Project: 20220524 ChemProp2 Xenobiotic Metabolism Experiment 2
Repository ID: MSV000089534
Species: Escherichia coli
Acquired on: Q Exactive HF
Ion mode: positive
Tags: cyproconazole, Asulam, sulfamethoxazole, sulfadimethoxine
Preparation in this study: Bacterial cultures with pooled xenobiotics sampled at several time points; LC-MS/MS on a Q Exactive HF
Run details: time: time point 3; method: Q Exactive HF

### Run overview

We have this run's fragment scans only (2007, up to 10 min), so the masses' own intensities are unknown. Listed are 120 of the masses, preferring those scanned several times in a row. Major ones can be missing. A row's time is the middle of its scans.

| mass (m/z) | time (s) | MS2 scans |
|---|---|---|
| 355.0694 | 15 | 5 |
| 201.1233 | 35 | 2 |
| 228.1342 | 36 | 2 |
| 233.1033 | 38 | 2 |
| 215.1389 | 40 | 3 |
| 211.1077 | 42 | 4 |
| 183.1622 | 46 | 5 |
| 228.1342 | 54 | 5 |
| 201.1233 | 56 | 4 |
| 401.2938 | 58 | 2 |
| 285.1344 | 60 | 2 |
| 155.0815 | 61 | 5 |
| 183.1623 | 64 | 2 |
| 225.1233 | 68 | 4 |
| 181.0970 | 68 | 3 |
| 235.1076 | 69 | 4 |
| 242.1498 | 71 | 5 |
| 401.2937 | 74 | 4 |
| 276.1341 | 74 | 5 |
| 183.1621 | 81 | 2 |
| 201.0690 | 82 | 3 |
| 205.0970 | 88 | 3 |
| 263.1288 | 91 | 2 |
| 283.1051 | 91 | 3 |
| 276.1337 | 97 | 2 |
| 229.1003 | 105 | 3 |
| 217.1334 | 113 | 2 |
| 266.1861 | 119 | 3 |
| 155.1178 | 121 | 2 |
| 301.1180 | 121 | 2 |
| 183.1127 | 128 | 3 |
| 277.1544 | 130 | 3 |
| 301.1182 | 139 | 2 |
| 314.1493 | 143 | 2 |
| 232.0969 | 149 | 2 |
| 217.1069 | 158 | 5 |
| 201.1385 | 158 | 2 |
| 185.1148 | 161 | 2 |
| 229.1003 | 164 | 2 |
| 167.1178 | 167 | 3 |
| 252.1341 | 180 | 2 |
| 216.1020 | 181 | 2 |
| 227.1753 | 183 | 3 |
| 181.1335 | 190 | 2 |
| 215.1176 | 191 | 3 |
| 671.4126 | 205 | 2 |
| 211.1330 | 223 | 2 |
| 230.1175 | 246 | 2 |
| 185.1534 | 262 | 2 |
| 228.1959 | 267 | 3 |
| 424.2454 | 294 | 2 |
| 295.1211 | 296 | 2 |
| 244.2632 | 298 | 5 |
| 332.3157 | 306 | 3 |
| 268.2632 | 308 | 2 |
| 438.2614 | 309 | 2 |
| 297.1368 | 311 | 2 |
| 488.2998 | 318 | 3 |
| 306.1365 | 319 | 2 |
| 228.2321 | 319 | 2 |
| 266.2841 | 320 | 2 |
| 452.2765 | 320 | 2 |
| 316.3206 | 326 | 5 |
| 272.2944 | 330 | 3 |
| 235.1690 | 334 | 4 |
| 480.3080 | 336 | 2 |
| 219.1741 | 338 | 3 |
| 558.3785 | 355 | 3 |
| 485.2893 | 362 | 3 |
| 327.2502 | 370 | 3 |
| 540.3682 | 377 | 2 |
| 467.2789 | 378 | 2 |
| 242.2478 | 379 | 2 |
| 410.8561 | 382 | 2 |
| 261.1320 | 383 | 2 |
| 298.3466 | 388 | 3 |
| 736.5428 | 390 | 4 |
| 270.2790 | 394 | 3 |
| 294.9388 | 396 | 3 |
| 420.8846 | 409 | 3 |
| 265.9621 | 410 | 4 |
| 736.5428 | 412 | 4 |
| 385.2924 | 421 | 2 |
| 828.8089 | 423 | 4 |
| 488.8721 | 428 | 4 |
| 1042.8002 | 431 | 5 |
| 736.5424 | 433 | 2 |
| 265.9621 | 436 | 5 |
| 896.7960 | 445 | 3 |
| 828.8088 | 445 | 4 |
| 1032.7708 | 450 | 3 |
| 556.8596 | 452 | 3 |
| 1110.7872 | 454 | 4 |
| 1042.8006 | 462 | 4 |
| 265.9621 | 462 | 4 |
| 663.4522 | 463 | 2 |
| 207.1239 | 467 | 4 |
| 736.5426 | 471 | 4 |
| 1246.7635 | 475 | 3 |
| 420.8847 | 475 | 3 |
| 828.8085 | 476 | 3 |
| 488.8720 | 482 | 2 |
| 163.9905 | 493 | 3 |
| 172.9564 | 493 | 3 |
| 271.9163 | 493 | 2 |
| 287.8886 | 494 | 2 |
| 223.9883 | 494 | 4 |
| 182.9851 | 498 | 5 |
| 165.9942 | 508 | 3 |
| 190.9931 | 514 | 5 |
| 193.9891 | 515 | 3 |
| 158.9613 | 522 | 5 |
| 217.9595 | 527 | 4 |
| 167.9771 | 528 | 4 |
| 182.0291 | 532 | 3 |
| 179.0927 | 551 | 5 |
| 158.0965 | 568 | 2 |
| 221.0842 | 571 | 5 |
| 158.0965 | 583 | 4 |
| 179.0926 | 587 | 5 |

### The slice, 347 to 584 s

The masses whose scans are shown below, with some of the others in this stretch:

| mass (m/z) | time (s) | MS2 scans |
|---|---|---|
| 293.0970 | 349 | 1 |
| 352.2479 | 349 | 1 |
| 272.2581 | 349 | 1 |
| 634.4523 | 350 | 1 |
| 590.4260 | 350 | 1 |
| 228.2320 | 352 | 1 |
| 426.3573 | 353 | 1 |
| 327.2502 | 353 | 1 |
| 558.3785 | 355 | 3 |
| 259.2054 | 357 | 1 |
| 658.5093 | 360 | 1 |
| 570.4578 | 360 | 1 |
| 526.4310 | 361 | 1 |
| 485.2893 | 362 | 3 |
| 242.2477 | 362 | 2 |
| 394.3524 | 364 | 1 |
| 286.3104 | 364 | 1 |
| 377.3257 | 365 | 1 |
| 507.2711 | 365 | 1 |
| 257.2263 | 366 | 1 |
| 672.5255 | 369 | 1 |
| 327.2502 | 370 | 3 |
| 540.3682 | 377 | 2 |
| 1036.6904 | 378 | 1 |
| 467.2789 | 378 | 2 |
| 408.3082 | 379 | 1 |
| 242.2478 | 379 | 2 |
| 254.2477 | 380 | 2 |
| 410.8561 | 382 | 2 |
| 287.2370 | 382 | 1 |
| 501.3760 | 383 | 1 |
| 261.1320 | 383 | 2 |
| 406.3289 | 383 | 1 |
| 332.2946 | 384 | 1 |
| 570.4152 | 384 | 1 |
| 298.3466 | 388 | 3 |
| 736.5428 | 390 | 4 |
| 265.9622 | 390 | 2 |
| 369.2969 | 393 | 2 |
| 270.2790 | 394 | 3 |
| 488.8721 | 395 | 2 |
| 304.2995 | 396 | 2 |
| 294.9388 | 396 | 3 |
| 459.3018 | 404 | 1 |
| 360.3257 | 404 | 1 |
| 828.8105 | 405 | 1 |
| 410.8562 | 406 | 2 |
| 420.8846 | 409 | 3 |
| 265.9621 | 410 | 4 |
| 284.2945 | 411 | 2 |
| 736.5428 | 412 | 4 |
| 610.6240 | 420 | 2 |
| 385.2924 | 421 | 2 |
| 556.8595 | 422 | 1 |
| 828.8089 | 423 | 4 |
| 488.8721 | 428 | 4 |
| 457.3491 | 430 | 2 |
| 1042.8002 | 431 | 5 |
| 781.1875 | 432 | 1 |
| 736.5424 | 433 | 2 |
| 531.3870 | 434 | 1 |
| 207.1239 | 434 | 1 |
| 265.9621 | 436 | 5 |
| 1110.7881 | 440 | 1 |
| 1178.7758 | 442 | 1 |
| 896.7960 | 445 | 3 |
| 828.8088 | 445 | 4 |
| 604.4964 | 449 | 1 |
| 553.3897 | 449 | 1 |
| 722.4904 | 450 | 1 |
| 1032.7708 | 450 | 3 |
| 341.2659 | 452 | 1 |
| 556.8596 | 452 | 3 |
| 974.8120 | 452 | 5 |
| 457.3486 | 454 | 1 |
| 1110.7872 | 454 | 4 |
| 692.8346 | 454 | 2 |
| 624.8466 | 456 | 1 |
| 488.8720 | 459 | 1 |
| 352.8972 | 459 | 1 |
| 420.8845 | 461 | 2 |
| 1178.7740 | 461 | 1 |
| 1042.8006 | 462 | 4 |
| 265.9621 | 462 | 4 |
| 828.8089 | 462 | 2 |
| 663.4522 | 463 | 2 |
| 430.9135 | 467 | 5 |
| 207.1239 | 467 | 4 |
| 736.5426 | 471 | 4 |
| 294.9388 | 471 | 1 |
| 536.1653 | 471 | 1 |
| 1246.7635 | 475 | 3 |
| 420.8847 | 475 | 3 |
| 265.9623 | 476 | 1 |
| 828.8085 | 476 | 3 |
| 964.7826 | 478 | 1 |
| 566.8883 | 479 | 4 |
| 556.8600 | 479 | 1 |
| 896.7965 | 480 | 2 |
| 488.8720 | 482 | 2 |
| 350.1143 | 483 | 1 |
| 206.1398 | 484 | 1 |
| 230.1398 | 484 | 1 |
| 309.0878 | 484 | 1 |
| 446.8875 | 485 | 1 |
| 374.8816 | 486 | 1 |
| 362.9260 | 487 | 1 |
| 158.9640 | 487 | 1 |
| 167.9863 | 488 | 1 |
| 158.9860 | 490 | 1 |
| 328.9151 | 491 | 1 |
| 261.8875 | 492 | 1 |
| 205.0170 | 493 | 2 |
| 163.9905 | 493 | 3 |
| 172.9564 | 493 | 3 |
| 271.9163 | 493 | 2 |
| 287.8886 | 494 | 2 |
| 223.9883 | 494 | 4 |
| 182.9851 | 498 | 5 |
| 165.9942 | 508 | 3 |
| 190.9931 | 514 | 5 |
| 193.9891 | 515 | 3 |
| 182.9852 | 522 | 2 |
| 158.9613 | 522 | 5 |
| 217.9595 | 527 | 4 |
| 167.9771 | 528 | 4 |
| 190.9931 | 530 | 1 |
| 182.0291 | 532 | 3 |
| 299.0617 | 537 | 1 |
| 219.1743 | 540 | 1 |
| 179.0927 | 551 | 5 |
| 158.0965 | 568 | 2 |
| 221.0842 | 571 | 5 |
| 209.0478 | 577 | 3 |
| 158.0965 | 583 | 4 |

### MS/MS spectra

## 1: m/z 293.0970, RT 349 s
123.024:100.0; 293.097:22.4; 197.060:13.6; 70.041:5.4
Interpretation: Ion C19H14FO2+, likely [M+H]+ of C19H13FO2; structure open. Class: Benzene and substituted derivatives.
Peak formulas, by exact mass: m/z 123.024 C7H4FO+ (loss of C12H10O); m/z 197.060 C13H9O2+ (loss of C6H5F); m/z 293.097 C19H14FO2+ (precursor)
Candidates for C19H13FO2 [M+H]+, with the chance of each: (2-fluorophenyl)-(4-phenoxyphenyl)methanone, O=C(c1ccc(Oc2ccccc2)cc1)c1ccccc1F (26%); (4-fluorophenyl)-(4-phenoxyphenyl)methanone, O=C(c1ccc(F)cc1)c1ccc(Oc2ccccc2)cc1 (8%); not listed (66%)

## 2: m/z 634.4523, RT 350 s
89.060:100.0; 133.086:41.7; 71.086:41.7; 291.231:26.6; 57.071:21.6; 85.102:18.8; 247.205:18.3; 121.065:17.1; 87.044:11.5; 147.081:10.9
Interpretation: Putatively Nonoxynol-9 (C33H60O10, [M+NH4]+): C(CCCCCC)CCc1ccc(OCCOCCOCCOCCOCCOCCOCCOCCOCCO)cc1. Belongs to Benzenoids > Phenol ethers.
Peak formulas, by exact mass: m/z 57.071 C4H9+ (piece *CCCC); m/z 71.086 C5H11+ (piece *CCCCC); m/z 85.102 C6H13+ (piece *CCCCCC); m/z 87.044 C4H7O2+; m/z 89.060 C4H9O2+ (piece *CCOCCO); m/z 121.065 C8H9O+; m/z 133.086 C6H13O3+ (piece *CCOCCOCCO); m/z 147.081 C10H11O+; m/z 247.205 C17H27O+ (piece *CCOc1ccc(CCCCCCCCC)cc1); m/z 291.231 C19H31O2+ (piece *CCOCCOc1ccc(CCCCCCCCC)cc1)

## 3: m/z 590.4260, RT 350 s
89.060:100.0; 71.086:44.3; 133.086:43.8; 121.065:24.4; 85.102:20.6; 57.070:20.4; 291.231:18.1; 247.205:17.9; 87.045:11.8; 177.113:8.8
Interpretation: Ion C31H60NO9+, likely [M+NH4]+ of C31H56O9; structure open. Class: Phenol ethers.
Peak formulas, by exact mass: m/z 57.070 C4H9+; m/z 71.086 C5H11+; m/z 85.102 C6H13+; m/z 87.045 C4H7O2+; m/z 121.065 C8H9O+; m/z 291.231 C19H31O2+
Candidates for C31H56O9 [M+NH4]+, with the chance of each: CCCCCCCCCc1ccc(OCCOCCOCCOCCOCCOCCOCCOCCO)cc1 (42%); CCCCCCC(C)(C)c1ccc(OCCOCCOCCOCCOCCOCCOCCOCCO)cc1 (7%); CCC(C)CCC(CC)c1ccc(OCCOCCOCCOCCOCCOCCOCCOCCO)cc1 (3%); not listed (48%)

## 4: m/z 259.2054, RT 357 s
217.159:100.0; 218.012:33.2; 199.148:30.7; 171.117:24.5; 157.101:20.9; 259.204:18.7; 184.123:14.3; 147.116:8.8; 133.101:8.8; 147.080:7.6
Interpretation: Ion formula C18H27O+; adduct and structure open.
Peak formulas, by exact mass: m/z 133.101 C10H13+ (loss of C8H14O); m/z 147.080 C10H11O+ (loss of C8H16); m/z 147.116 C11H15+ (loss of C7H12O); m/z 157.101 C12H13+ (loss of C6H14O); m/z 171.117 C13H15+ (loss of C5H12O); m/z 199.148 C15H19+ (loss of C3H8O); m/z 217.159 C15H21O+ (loss of C3H6); m/z 259.204 C18H27O+ (precursor)

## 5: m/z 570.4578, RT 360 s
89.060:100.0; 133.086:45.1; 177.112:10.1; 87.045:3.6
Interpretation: Ion C29H64NO9+, likely [M+NH4]+ of C29H60O9; structure open. Class: Organooxygen compounds.
Peak formulas, by exact mass: m/z 89.060 C4H9O2+; m/z 133.086 C6H13O3+; m/z 177.112 C8H17O4+
Candidates for C29H60O9 [M+NH4]+, with the chance of each: CCCCCCCCCCCC(C)OCCOCCOCCOCCOCCOCCOCCOCCO (26%); CCCCCCCCCCCCCOCCOCCOCCOCCOCCOCCOCCOCCO (14%); CCCCCCCCCCC(CC)OCCOCCOCCOCCOCCOCCOCCOCCO (in silico) (4%); CCCCCCC(CCCCCC)OCCOCCOCCOCCOCCOCCOCCOCCO (in silico) (3%); not listed (53%)

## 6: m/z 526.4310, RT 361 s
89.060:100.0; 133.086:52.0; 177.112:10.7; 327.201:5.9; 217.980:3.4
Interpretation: Ion C27H60NO8+, likely [M+NH4]+ of C27H56O8; structure open. Class: Organooxygen compounds.
Peak formulas, by exact mass: m/z 327.201 C14H31O8+ (loss of C13H29N)
Candidates for C27H56O8 [M+NH4]+, with the chance of each: CCCCCCCCCCCCCOCCOCCOCCOCCOCCOCCOCCO (19%); CCCCCCCCCCCC(C)OCCOCCOCCOCCOCCOCCOCCO (in silico) (10%); not listed (71%)

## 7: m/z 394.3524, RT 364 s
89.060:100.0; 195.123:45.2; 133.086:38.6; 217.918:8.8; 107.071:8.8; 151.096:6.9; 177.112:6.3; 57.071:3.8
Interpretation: Ion C21H48NO5+, likely [M+NH4]+ of C21H44O5; structure open.
Peak formulas, by exact mass: m/z 107.071 C4H11O3+; m/z 151.096 C6H15O4+; m/z 195.123 C8H19O5+ (loss of C13H29N)
Candidates for C21H44O5 [M+NH4]+, with the chance of each: 2-[2-[2-(2-tridecoxyethoxy)ethoxy]ethoxy]ethanol, CCCCCCCCCCCCCOCCOCCOCCOCCO (13%); 2-[2-[2-(2-tridecan-7-yloxyethoxy)ethoxy]ethoxy]ethanol, CCCCCCC(CCCCCC)OCCOCCOCCOCCO (6%); CCCCCCCCCCCC(C)OCCOCCOCCOCCO (in silico) (4%); not listed (77%)

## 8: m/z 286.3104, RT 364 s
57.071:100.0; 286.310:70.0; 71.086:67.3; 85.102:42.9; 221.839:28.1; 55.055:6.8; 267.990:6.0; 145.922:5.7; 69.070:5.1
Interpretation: Ion formula C18H40NO+; adduct and structure open.
Peak formulas, by exact mass: m/z 55.055 C4H7+; m/z 57.071 C4H9+; m/z 69.070 C5H9+; m/z 71.086 C5H11+; m/z 85.102 C6H13+; m/z 286.310 C18H40NO+ (precursor)

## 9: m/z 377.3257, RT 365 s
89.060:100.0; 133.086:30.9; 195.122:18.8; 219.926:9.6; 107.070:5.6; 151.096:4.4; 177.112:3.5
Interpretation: Appears at about the same time as scan 7, and the two masses fit one molecule, C21H44O5, as [M+NH4]+ there and [M+H]+ here. [M+H]+ of C21H44O5; a weak lead is 2-[2-[2-(2-tridecoxyethoxy)ethoxy]ethoxy]ethanol, CCCCCCCCCCCCCOCCOCCOCCOCCO or something close to it.
Peak formulas, by exact mass: m/z 107.070 C4H11O3+; m/z 151.096 C6H15O4+; m/z 195.122 C8H19O5+ (loss of C13H26)

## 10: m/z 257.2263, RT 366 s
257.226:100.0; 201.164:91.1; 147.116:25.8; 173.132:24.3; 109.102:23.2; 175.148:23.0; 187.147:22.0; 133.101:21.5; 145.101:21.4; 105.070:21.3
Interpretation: Ion formula C19H29+; adduct and structure open.
Peak formulas, by exact mass: m/z 105.070 C8H9+ (loss of C11H20); m/z 109.102 C8H13+ (loss of C11H16); m/z 133.101 C10H13+ (loss of C9H16); m/z 145.101 C11H13+ (loss of C8H16); m/z 147.116 C11H15+ (loss of C8H14); m/z 173.132 C13H17+ (loss of C6H12); m/z 175.148 C13H19+ (loss of C6H10); m/z 201.164 C15H21+ (loss of C4H8); m/z 257.226 C19H29+ (precursor)

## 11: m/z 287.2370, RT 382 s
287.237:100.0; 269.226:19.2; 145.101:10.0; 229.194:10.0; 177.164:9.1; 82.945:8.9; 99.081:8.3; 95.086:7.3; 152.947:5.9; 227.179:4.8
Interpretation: Ion formula C20H31O+; adduct and structure open.
Peak formulas, by exact mass: m/z 95.086 C7H11+ (loss of C13H20O); m/z 99.081 C6H11O+ (loss of C14H20); m/z 145.101 C11H13+ (loss of C9H18O); m/z 177.164 C13H21+ (loss of C7H10O); m/z 227.179 C17H23+ (loss of C3H8O); m/z 229.194 C17H25+ (loss of C3H6O); m/z 269.226 C20H29+ (loss of H2O); m/z 287.237 C20H31O+ (precursor)

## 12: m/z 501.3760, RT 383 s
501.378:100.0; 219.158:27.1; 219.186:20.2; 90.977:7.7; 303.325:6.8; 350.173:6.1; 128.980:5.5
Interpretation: Tentative composition C26H54NaO7+. This ion alone may not settle the call.

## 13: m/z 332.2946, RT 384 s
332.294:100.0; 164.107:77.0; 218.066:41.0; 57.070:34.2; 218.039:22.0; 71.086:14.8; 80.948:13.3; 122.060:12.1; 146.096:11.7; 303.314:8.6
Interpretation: Ion C22H38NO+, likely [M+H]+ of C22H37NO; structure open.
Peak formulas, by exact mass: m/z 57.070 C4H9+; m/z 71.086 C5H11+; m/z 122.060 C7H8NO+; m/z 146.096 C10H12N+ (loss of C12H26O); m/z 164.107 C10H14NO+ (loss of C12H24); m/z 332.294 C22H38NO+ (precursor)
Candidates for C22H37NO [M+H]+, with the chance of each: N-dodecyl-4-propan-2-ylbenzamide, CCCCCCCCCCCCNC(=O)c1ccc(C(C)C)cc1 (8%); CCCCCCCCCCCCNC(=O)c1ccc(CCC)cc1 (in silico) (5%); not listed (87%)

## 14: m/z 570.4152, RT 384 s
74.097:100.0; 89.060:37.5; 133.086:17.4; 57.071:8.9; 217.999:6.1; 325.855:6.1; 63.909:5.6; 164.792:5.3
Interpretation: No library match. Formula: undetermined. Fragments with one fitting formula: 133.086 C6H13O3+, 89.060 C4H9O2+, 74.097 C4H12N+. Possible markers: 133.086 (polyethylene glycol unit), 89.060 (polyethylene glycol unit).

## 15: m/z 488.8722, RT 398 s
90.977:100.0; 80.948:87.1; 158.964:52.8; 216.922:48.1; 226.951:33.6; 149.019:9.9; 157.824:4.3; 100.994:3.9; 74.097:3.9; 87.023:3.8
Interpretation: Reads as inorganic or metal-containing ion.

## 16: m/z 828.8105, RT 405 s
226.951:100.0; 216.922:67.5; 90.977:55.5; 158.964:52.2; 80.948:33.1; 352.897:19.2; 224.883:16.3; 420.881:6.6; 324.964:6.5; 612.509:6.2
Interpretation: Probably not a sample metabolite as such: salt cluster ion, C11H11O22ClNa13+.

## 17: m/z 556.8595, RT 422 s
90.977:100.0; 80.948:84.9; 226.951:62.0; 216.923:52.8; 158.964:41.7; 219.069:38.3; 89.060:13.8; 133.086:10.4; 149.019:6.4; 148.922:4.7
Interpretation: Reads as inorganic or metal-containing ion.

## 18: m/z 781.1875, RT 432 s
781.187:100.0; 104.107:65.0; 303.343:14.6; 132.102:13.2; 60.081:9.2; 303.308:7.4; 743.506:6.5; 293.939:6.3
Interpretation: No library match. Formula: undetermined. Fragments with one fitting formula: 132.102 C6H14NO2+, 104.107 C5H14NO+, 60.081 C3H10N+. Possible markers: 104.107 (choline).

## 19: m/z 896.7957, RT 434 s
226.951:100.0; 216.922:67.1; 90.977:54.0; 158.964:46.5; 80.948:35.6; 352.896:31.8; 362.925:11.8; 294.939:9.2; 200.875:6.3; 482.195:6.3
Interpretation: Probably not a sample metabolite as such: salt cluster ion, C12H12O24ClNa14+.

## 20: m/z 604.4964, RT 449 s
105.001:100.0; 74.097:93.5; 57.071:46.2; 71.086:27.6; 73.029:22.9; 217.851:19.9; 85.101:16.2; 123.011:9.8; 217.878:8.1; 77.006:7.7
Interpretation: Tentative composition C34H70NO5S+.
Peak formulas, by exact mass: m/z 57.071 C4H9+; m/z 71.086 C5H11+; m/z 73.029 C3H5O2+; m/z 77.006 C2H5OS+; m/z 85.101 C6H13+; m/z 105.001 C3H5O2S+; m/z 123.011 C3H7O3S+

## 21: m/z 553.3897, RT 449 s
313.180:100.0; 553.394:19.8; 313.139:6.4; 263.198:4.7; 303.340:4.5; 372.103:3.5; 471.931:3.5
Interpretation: [M+Na]+ of C30H58O5S; probably CCCCCCCCCCCCOC(=O)CCSCCC(=O)OCCCCCCC(O)CCCCC or a near isomer. Class: Carboxylic acids and derivatives. This ion alone may not settle the call.
Peak formulas, by exact mass: m/z 263.198 C15H28NaO2+; m/z 313.180 C15H30NaO3S+; m/z 553.394 C30H58NaO5S+ (precursor)

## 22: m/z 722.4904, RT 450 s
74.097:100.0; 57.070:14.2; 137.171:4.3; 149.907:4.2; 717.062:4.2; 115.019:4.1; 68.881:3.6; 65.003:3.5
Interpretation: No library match. Formula: undetermined. Fragments with one fitting formula: 74.097 C4H12N+, 57.070 C4H9+.

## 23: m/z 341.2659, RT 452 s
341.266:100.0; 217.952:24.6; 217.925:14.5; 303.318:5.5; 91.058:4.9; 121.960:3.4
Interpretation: Ion formula C18H38NaO4+; adduct and structure open. This ion alone may not settle the call.

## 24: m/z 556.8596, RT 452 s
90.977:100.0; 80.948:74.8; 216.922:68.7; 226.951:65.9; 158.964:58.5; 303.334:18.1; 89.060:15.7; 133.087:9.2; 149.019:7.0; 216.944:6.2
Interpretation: Reads as inorganic or metal-containing ion.

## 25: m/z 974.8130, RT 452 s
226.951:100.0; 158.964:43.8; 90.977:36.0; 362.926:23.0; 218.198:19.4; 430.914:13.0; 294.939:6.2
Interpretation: Reads as salt cluster ion.

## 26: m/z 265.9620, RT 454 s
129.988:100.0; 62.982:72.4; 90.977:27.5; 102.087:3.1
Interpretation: Reads as inorganic or metal-containing ion.

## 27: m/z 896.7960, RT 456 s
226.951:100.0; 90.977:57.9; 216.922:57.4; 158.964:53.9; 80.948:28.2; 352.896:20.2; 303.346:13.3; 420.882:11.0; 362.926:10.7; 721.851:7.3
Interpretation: Probably not a sample metabolite as such: salt cluster ion, C12H12O24ClNa14+.

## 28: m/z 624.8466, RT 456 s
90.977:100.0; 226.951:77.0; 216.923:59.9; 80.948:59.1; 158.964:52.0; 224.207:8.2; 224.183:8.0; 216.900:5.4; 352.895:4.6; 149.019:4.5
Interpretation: Reads as inorganic or metal-containing ion.

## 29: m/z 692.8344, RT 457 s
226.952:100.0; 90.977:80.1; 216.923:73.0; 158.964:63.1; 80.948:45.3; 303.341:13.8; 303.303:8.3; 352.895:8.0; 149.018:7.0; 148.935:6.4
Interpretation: Reads as inorganic or metal-containing ion.

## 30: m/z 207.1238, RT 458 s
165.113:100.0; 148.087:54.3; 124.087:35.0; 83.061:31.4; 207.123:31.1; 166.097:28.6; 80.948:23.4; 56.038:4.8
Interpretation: Ion C10H15N4O+, likely [M+H]+ of C10H14N4O; structure open.
Peak formulas, by exact mass: m/z 83.061 C4H7N2+ (loss of C6H8N2O); m/z 124.087 C6H10N3+ (loss of C4H5NO); m/z 148.087 C8H10N3+ (loss of C2H5NO); m/z 165.113 C8H13N4+ (loss of C2H2O); m/z 166.097 C8H12N3O+ (loss of C2H3N); m/z 207.123 C10H15N4O+ (precursor)

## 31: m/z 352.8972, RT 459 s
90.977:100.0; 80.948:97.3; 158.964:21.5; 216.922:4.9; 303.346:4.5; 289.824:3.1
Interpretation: Reads as inorganic or metal-containing ion.

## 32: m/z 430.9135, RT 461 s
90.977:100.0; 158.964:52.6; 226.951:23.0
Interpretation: Reads as salt cluster ion.

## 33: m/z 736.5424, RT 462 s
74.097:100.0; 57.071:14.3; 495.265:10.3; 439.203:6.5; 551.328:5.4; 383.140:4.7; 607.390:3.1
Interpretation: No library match. Tentative formulas, best first: C46H75NO4P+ 0.12. Fragments with one fitting formula: 74.097 C4H12N+.

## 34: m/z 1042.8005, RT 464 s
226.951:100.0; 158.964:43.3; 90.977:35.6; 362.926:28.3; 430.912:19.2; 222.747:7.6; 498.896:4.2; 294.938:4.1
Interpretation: Reads as salt cluster ion.

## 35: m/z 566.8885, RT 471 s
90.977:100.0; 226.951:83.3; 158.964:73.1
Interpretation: Reads as salt cluster ion.

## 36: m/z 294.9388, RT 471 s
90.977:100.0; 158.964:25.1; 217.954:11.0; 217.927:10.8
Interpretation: Reads as salt cluster ion.

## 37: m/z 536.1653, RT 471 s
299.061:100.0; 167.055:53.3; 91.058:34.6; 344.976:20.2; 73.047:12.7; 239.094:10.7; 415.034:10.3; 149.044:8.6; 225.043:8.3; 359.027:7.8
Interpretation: Reads as siloxane background ion.

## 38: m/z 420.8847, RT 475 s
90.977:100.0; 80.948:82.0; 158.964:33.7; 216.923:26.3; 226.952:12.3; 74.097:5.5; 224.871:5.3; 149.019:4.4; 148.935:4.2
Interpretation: Reads as inorganic or metal-containing ion.

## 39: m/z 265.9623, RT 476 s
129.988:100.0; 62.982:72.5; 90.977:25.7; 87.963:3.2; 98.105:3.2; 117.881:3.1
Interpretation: Reads as inorganic or metal-containing ion.

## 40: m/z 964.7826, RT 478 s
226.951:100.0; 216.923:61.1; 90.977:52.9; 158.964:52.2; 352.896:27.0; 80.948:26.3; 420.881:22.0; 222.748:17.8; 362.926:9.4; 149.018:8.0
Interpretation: Probably not a sample metabolite as such: salt cluster ion, C13H13O26ClNa15+.

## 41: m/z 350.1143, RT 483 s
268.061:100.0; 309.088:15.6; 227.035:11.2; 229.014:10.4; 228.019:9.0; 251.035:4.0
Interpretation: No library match. Tentative formulas, best first: C17H21NO5P+ 0.33.

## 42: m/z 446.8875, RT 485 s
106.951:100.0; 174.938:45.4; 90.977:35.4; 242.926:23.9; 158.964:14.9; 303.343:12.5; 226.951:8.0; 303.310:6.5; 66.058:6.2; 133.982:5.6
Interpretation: Reads as inorganic or metal-containing ion.

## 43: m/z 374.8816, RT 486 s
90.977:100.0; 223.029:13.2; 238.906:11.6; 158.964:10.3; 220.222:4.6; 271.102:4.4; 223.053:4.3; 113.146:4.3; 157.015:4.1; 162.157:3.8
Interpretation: Reads as inorganic or metal-containing ion.

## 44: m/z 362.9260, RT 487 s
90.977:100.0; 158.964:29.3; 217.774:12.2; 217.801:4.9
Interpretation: Reads as salt cluster ion.

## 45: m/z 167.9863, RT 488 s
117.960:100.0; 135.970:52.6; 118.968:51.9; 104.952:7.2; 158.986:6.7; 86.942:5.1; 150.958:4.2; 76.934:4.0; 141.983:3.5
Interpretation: Reads as inorganic or metal-containing ion.

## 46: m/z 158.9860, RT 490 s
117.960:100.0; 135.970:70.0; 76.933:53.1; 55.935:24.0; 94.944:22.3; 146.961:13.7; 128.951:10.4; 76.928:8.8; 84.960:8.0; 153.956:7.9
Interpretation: Reads as inorganic or metal-containing ion.

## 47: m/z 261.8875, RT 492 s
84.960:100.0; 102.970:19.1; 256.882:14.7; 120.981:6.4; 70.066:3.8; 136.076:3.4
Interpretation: Reads as inorganic or metal-containing ion.

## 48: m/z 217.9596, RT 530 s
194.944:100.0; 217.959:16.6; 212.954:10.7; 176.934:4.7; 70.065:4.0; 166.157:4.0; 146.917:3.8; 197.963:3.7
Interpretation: Reads as inorganic or metal-containing ion.

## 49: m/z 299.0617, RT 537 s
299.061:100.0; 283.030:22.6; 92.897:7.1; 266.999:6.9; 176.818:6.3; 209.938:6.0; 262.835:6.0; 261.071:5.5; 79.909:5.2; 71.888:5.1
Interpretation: Reads as inorganic or metal-containing ion.

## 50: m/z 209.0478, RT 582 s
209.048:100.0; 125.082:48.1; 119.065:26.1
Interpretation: Reads as inorganic or metal-containing ion. This scan alone may not settle the call.

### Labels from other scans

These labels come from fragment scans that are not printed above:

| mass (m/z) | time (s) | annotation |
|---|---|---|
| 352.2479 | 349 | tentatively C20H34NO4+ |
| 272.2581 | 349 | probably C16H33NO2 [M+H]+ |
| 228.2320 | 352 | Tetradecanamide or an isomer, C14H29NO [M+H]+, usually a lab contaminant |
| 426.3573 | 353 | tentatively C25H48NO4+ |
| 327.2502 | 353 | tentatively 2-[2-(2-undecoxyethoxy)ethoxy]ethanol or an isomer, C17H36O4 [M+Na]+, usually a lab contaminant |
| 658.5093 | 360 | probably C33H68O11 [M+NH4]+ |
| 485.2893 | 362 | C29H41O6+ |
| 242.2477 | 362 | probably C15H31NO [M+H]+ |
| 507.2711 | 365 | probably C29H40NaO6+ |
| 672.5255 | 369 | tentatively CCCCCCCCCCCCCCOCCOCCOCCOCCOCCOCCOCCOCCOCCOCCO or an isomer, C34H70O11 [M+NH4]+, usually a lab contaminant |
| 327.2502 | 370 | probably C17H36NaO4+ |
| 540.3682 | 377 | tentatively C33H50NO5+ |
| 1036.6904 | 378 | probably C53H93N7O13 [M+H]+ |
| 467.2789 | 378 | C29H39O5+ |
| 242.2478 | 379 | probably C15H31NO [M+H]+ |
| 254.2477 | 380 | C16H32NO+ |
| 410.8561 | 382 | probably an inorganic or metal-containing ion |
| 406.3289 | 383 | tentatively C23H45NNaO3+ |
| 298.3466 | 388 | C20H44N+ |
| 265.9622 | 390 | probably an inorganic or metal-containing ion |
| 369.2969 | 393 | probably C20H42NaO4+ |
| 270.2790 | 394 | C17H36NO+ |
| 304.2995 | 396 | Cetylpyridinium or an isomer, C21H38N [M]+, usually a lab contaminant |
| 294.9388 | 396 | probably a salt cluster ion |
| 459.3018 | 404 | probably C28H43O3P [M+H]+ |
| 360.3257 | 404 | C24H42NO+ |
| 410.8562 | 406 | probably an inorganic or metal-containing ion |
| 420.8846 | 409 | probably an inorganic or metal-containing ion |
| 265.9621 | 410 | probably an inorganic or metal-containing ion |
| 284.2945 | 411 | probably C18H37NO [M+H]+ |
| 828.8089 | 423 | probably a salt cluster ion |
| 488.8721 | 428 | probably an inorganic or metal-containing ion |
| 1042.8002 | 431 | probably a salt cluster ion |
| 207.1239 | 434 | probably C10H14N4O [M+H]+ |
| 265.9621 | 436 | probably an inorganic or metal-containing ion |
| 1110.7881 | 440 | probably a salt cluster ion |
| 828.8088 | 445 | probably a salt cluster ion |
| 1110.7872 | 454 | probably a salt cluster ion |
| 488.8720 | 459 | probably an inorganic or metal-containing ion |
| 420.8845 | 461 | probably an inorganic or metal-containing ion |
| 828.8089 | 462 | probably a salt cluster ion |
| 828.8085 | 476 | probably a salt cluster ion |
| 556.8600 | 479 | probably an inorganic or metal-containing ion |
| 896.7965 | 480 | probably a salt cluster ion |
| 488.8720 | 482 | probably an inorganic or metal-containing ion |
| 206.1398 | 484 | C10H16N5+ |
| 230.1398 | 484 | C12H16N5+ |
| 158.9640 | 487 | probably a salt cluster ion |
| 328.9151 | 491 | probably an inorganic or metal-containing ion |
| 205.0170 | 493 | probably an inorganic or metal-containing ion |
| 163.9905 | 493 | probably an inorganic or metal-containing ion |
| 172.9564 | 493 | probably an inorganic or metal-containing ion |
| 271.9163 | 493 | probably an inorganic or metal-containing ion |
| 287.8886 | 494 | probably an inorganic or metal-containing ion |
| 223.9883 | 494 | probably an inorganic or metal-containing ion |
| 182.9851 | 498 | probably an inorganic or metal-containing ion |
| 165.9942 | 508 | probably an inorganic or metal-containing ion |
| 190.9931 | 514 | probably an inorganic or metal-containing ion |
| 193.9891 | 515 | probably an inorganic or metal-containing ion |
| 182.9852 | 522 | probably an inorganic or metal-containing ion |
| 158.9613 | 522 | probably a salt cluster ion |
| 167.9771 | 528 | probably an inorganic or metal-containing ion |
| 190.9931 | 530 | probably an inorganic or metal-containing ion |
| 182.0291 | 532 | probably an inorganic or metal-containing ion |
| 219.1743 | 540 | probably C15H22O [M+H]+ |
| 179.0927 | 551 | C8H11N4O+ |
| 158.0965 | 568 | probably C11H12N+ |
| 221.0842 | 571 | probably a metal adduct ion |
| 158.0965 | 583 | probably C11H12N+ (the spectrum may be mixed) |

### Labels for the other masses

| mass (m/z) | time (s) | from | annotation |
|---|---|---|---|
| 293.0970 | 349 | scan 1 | probably C19H13FO2 [M+H]+ |
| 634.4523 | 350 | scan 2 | putatively Nonoxynol-9, C33H60O10 [M+NH4]+, usually a lab contaminant |
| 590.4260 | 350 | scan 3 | probably C31H56O9 [M+NH4]+ |
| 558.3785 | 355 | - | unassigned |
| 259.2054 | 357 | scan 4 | C18H27O+ |
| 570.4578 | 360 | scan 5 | probably C29H60O9 [M+NH4]+, in a PEG-type series, so probably a contaminant |
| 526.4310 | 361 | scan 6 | probably C27H56O8 [M+NH4]+, in a PEG-type series, so probably a contaminant |
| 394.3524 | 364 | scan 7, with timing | probably [M+NH4]+ of the molecule that gives 377.3257 (C21H44O5), usually a lab contaminant |
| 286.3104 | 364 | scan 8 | C18H40NO+ |
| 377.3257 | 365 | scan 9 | tentatively 2-[2-[2-(2-tridecoxyethoxy)ethoxy]ethoxy]ethanol or an isomer, C21H44O5 [M+H]+, usually a lab contaminant |
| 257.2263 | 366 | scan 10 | C19H29+ |
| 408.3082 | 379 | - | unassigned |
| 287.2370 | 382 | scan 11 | C20H31O+ |
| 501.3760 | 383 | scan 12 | tentatively C26H54NaO7+ |
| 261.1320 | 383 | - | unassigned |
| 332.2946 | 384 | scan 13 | probably C22H37NO [M+H]+ |
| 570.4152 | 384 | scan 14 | unassigned |
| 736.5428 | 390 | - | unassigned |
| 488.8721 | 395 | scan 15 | probably an inorganic or metal-containing ion |
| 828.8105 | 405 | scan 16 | probably a salt cluster ion |
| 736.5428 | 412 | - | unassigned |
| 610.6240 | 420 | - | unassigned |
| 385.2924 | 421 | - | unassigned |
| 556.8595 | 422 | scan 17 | probably an inorganic or metal-containing ion |
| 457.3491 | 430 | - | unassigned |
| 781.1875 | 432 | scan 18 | unassigned |
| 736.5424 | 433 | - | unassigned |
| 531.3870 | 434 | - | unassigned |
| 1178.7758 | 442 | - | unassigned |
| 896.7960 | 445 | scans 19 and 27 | probably a salt cluster ion |
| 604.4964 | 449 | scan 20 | tentatively C34H70NO5S+ |
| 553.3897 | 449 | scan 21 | likely CCCCCCCCCCCCOC(=O)CCSCCC(=O)OCCCCCCC(O)CCCCC or an isomer, C30H58O5S [M+Na]+, usually a lab contaminant |
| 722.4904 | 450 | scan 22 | unassigned |
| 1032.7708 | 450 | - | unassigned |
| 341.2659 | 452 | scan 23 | probably C18H38NaO4+ |
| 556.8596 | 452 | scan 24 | probably an inorganic or metal-containing ion |
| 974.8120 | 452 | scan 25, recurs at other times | probably a salt cluster ion (perhaps background, or a peak's tail) |
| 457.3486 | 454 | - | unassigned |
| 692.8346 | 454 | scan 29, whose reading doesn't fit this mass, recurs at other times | unassigned (perhaps background, or a peak's tail) |
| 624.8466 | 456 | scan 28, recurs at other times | probably an inorganic or metal-containing ion (perhaps background, or a peak's tail) |
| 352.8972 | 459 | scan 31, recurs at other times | probably an inorganic or metal-containing ion (perhaps background, or a peak's tail) |
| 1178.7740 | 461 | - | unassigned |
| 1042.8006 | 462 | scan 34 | probably a salt cluster ion |
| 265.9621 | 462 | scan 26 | probably an inorganic or metal-containing ion |
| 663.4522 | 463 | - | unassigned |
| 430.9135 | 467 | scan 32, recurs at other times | probably a salt cluster ion (perhaps background, or a peak's tail) |
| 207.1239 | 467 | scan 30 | probably C10H14N4O [M+H]+ |
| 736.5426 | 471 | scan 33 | unassigned |
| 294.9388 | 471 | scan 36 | probably a salt cluster ion |
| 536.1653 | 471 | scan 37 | probably a siloxane background ion |
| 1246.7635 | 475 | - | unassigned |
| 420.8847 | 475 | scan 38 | probably an inorganic or metal-containing ion |
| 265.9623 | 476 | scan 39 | probably an inorganic or metal-containing ion |
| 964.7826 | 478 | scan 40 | probably a salt cluster ion |
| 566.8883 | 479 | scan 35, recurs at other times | probably a salt cluster ion (perhaps background, or a peak's tail) |
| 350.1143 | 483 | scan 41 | unassigned |
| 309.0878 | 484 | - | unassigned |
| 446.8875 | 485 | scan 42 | probably an inorganic or metal-containing ion |
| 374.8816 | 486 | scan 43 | probably an inorganic or metal-containing ion |
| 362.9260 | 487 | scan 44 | probably a salt cluster ion |
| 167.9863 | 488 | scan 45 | probably an inorganic or metal-containing ion |
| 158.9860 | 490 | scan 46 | probably an inorganic or metal-containing ion |
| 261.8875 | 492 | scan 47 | probably an inorganic or metal-containing ion |
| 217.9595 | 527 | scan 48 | probably an inorganic or metal-containing ion |
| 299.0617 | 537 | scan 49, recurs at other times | probably an inorganic or metal-containing ion (perhaps background, or a peak's tail) |
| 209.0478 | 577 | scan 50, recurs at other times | probably an inorganic or metal-containing ion (perhaps background, or a peak's tail) |

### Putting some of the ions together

- At 365 s, 2 masses probably come from one molecule, tentatively 2-[2-[2-(2-tridecoxyethoxy)ethoxy]ethoxy]ethanol or an isomer (C21H44O5), usually a lab contaminant: 377.3257 [M+H]+ and 394.3524 [M+NH4]+.